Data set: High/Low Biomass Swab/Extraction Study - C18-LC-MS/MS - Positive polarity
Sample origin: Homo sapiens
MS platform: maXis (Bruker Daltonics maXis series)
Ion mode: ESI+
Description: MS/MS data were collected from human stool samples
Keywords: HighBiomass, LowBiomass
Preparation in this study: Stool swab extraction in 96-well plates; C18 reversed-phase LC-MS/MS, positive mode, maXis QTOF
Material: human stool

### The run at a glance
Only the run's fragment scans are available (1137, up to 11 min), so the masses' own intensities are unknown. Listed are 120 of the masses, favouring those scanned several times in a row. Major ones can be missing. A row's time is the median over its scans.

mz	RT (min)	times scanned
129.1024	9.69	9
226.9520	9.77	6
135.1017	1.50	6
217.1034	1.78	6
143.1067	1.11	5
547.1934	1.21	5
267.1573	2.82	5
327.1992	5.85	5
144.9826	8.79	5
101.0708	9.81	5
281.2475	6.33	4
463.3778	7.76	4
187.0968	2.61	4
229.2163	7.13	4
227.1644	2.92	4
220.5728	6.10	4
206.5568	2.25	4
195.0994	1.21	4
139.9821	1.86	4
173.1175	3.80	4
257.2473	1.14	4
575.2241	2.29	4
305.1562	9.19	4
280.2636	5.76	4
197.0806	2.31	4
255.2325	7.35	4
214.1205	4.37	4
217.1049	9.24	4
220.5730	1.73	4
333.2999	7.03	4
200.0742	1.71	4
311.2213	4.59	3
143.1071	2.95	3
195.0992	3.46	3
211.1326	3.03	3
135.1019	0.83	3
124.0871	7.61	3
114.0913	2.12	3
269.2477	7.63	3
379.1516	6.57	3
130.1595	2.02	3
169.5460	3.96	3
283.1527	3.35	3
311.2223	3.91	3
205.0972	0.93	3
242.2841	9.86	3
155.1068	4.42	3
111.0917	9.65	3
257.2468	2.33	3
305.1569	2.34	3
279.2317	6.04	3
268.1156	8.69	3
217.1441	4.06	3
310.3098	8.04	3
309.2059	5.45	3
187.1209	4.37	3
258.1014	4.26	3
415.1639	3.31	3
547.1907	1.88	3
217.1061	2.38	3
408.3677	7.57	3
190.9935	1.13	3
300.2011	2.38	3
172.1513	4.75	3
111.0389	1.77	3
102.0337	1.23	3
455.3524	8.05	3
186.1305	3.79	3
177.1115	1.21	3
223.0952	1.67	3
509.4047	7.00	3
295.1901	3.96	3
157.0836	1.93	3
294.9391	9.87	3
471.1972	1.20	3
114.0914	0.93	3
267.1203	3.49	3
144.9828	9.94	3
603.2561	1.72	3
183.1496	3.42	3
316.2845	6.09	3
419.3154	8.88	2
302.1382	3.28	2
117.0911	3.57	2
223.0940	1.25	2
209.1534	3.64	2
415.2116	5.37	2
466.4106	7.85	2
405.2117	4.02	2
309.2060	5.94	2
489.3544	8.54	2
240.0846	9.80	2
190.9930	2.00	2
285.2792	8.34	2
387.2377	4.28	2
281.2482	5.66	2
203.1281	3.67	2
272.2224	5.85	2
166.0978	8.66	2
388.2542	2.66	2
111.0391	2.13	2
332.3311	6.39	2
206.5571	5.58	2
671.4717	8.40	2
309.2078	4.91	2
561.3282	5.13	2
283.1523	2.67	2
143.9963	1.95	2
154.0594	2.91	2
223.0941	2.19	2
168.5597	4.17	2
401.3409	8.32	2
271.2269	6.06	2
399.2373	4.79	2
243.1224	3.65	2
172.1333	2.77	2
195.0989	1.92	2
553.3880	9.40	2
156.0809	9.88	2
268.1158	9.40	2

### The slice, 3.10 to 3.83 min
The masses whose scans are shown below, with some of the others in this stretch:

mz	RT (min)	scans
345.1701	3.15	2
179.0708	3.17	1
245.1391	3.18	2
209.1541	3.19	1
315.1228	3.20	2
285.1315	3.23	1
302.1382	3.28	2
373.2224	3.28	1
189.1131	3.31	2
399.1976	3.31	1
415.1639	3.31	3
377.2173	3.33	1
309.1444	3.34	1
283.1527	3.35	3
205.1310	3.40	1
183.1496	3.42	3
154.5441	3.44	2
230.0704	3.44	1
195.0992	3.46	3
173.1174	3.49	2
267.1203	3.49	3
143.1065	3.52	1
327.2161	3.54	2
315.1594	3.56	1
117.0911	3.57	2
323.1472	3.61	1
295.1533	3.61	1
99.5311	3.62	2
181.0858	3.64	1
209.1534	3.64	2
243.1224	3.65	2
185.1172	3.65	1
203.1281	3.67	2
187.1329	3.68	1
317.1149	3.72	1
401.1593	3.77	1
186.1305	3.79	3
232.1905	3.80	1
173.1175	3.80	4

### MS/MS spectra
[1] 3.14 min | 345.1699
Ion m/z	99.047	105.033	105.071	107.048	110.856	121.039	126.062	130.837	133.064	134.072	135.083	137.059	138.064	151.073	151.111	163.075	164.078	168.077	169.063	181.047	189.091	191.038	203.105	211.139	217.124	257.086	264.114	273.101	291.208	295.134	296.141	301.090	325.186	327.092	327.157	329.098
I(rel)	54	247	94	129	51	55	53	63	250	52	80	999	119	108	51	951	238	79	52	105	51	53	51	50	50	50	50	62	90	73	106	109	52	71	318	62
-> Precursor loses H2O to 327.157. Peaks explained: 327.157 C20H23O4+, 163.075 C10H11O2+, 137.059 C8H9O2+, 133.064 C9H9O+. C20H25O5+; most likely C20H24O5 as [M+H]+. No structure assigned. Confidence 0.81.
Chance of each structure:
- Secoisolariciresinol, COc1cc(CC(CO)C(CO)Cc2ccc(O)c(OC)c2)ccc1O as [M+H-H2O]+, p=11%
- 3,4-Divanillyltetrahydrofuran, COc1cc(CC2COCC2Cc2ccc(O)c(OC)c2)ccc1O as [M+H]+, p=5%
- none of these, p=84%

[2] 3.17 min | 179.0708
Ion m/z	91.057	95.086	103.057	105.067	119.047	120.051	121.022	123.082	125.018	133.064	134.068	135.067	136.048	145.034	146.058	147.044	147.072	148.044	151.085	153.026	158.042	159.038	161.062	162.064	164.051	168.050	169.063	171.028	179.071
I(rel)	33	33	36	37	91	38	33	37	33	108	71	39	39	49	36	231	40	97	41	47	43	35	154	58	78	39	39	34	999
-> Precursor loses CH4O to 147.044, CH2O2 to 133.064. Fragments: 147.044 C9H7O2+, 133.064 C9H9O+, 95.086 C7H11+. The ion is C10H11O3+.

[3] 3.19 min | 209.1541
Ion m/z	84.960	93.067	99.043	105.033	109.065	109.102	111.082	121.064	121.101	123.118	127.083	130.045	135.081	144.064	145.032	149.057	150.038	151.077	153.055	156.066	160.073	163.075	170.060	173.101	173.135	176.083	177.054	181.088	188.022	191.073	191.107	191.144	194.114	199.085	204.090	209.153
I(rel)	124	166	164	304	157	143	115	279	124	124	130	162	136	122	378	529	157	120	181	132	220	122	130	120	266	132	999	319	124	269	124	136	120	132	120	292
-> Precursor loses H2O to 191.144. Peaks explained: 121.064 C8H9O+, 105.033 C7H5O+, 99.043 C5H7O2+. Ion formula probably C13H21O2+. Some main peaks are unassigned, so the spectrum may be mixed.

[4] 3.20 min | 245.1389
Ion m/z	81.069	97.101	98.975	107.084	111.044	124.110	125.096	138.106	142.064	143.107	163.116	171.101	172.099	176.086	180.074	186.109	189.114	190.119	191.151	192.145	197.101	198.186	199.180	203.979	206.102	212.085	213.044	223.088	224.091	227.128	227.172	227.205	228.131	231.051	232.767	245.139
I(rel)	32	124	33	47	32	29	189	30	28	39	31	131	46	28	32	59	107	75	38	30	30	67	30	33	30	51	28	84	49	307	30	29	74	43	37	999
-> Precursor loses H2O to 227.128. Peaks explained: 227.128 C12H19O4+, 171.101 C9H15O3+, 125.096 C8H13O+. Ion formula probably C12H21O5+. Confidence 0.85.

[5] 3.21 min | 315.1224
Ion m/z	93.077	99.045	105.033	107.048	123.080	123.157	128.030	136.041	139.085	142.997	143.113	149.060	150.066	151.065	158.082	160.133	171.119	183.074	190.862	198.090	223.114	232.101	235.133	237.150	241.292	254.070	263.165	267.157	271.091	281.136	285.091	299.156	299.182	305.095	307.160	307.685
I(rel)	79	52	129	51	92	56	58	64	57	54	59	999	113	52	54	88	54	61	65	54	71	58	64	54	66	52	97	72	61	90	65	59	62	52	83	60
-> Assigned product ions: 149.060 C9H9O2+, 123.080 C8H11O+, 105.033 C7H5O+. Ion formula probably C18H19O5+. Confidence 0.57.
Chance of each structure for C18H18O5 [M+H]+:
- Diethylene glycol dibenzoate, O=C(OCCOCCOC(=O)c1ccccc1)c1ccccc1, p=13%
- none of these, p=87%

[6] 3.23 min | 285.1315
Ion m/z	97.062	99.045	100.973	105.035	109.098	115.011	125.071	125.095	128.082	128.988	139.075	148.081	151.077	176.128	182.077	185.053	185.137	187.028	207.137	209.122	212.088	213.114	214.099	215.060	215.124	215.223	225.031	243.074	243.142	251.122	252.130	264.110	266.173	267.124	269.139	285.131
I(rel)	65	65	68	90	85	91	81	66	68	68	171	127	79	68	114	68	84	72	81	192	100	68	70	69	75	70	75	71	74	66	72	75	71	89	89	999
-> Precursor loses C6H8O6 to 109.098. Ion formula probably C12H22NaO6+. Another ion of the same compound would help confirm this.

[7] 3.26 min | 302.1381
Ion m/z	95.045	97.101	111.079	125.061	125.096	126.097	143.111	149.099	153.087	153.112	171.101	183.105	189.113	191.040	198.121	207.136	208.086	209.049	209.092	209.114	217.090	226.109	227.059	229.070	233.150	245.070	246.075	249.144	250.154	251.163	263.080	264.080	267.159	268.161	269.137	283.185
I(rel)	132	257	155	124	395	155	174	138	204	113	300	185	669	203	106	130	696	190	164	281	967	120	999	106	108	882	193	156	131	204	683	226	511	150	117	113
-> Tentative formulas, best first: C17H20NO4+ 0.71. Top candidate: [M+H]+ of C17H19NO4. Under C17H20NO4+: peaks explained: 171.101 C9H15O3+, 125.096 C8H13O+.

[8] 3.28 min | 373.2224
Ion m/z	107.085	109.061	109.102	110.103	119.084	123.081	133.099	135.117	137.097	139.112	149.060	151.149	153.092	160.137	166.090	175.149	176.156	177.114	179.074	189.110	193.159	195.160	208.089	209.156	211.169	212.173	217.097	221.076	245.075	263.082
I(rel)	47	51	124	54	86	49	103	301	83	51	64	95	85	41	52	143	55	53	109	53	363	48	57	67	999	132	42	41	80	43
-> Precursor loses C6H10O5 to 211.169, C6H12O6 to 193.159. Assigned ions: 211.169 C13H23O2+, 193.159 C13H21O+. [M+H]+ of C19H32O7; a weak lead is CC1=C(CCC(C)OC2OC(CO)C(O)C(O)C2O)C(C)(C)CC(=O)C1 or something close to it. Confidence 0.53.

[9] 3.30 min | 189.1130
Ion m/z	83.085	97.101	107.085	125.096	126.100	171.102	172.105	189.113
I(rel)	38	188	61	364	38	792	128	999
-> Neutral losses: H2O (water) to 171.102. C9H16O4, seen as [M+H]+. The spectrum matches Azelaic acid, O=C(O)CCCCCCCC(=O)O (MSI level 2).

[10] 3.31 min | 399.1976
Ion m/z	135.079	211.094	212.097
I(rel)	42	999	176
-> Ion formula probably C18H32NaO8+. Another ion of the same compound would help confirm this. Confidence 0.74.

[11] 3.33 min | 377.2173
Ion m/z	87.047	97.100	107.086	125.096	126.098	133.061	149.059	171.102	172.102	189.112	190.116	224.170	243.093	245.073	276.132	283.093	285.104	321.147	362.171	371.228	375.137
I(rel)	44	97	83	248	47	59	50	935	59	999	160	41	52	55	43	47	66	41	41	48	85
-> Appears at about the same time as scan 9, and the two masses fit one molecule, C9H16O4, as [M+H]+ there and [2M+H]+ here. So this ion is probably C18H33O8+.

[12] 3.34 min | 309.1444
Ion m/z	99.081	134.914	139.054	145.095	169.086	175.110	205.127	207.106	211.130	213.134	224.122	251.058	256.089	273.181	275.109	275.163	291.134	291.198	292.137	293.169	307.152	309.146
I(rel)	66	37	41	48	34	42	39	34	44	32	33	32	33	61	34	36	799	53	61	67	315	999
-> Precursor loses H2O to 291.134. Ion formula probably C15H21N2O5+. This scan alone may not settle the call. Confidence 0.74.

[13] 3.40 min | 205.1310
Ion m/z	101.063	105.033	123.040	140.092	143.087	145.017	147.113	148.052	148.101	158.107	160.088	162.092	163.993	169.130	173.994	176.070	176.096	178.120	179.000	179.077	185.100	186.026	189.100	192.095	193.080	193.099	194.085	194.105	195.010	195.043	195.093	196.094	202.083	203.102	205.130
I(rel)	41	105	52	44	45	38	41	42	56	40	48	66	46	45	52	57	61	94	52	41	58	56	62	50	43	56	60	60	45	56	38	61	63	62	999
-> Precursor loses HCN to 178.120. The ion is C10H18N2NaO+. Another ion of the same compound would help confirm this.

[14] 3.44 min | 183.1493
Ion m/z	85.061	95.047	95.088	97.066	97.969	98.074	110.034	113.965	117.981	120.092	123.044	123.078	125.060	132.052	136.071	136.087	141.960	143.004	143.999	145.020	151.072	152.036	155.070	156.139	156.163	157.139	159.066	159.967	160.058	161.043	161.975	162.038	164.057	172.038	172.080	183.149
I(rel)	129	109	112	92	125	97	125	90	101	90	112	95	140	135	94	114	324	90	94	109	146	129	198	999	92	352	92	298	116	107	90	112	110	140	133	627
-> Precursor loses HCN to 156.139. Ion formula probably C10H19N2O+. This scan alone may not settle the call. Some main peaks are unassigned, so the spectrum may be mixed.

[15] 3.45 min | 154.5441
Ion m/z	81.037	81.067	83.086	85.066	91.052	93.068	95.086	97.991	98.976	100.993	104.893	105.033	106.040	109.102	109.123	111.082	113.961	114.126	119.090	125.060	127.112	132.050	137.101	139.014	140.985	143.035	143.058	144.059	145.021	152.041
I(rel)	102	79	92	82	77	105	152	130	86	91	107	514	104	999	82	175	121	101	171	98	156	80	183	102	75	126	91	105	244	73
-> No confident match or formula.

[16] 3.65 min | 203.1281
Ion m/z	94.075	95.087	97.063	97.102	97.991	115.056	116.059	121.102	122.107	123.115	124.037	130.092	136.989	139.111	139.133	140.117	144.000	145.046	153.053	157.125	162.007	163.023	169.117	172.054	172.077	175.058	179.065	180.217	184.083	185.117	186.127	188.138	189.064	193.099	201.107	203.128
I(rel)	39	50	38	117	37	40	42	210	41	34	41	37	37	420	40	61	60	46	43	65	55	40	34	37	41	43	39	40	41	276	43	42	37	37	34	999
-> Assigned ions: 185.117 C10H17O3+, 139.111 C9H15O+, 121.102 C9H13+, 97.102 C7H13+. The ion is C10H19O4+. Confidence 0.99.
Chance of each structure for C10H18O4 [M+H]+:
- Sebacic acid, O=C(O)CCCCCCCCC(=O)O, p=24%
- none of these, p=76%

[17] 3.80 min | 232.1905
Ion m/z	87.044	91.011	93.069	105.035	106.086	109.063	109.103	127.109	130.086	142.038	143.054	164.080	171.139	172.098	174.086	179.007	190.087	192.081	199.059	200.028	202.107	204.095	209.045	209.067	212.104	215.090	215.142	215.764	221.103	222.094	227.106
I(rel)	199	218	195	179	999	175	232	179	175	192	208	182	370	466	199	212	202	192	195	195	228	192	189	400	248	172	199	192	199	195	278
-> Peaks explained: 171.139 C10H19O2+, 109.103 C8H13+, 106.086 C4H12NO2+. Ion formula probably C12H26NO3+. Some main peaks are unassigned, so the spectrum may be mixed.

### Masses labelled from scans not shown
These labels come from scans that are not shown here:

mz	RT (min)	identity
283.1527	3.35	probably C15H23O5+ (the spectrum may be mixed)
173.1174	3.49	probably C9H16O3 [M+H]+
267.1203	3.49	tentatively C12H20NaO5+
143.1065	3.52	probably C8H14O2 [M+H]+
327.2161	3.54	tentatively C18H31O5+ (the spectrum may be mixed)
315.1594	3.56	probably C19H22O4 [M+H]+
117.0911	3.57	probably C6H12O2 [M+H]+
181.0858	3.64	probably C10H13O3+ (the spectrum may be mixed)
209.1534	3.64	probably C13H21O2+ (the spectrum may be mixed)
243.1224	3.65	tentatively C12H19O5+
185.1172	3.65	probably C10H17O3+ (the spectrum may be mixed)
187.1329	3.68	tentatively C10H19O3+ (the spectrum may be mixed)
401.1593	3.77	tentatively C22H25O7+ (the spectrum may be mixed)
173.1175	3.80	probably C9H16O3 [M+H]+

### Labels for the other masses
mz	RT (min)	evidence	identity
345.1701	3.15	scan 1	probably C20H24O5 [M+H]+
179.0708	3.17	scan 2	probably C10H11O3+
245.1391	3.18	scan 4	tentatively C12H21O5+
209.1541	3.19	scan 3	tentatively C13H21O2+ (the spectrum may be mixed)
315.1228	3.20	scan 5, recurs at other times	tentatively C18H19O5+ (perhaps background, or a peak's tail)
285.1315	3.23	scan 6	tentatively C12H22NaO6+
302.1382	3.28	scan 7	unknown
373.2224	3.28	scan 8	tentatively CC1=C(CCC(C)OC2OC(CO)C(O)C(O)C2O)C(C)(C)CC(=O)C1 or an isomer, C19H32O7 [M+H]+
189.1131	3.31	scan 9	putatively Azelaic acid, C9H16O4 [M+H]+
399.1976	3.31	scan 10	tentatively C18H32NaO8+
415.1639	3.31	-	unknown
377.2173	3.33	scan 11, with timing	probably [2M+H]+ of the molecule that gives 189.1131 (putatively Azelaic acid)
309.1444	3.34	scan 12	tentatively C15H21N2O5+
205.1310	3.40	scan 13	probably C10H18N2NaO+
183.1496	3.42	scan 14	tentatively C10H19N2O+ (the spectrum may be mixed)
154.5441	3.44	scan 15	unknown
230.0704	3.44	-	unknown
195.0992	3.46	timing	probably [M+Na]+ of the molecule that gives 173.1174 (C9H16O3)
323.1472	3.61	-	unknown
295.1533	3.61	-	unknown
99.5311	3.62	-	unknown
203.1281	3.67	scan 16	C10H19O4+
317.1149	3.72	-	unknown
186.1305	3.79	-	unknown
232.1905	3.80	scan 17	tentatively C12H26NO3+ (the spectrum may be mixed)

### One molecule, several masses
- At 3.31 min, 2 masses probably come from one molecule, putatively Azelaic acid (C9H16O4): 189.1131 [M+H]+ and 377.2173 [2M+H]+.
- At 3.49 min, 2 masses probably come from one molecule, C9H16O3: 173.1174 [M+H]+ and 195.0992 [M+Na]+.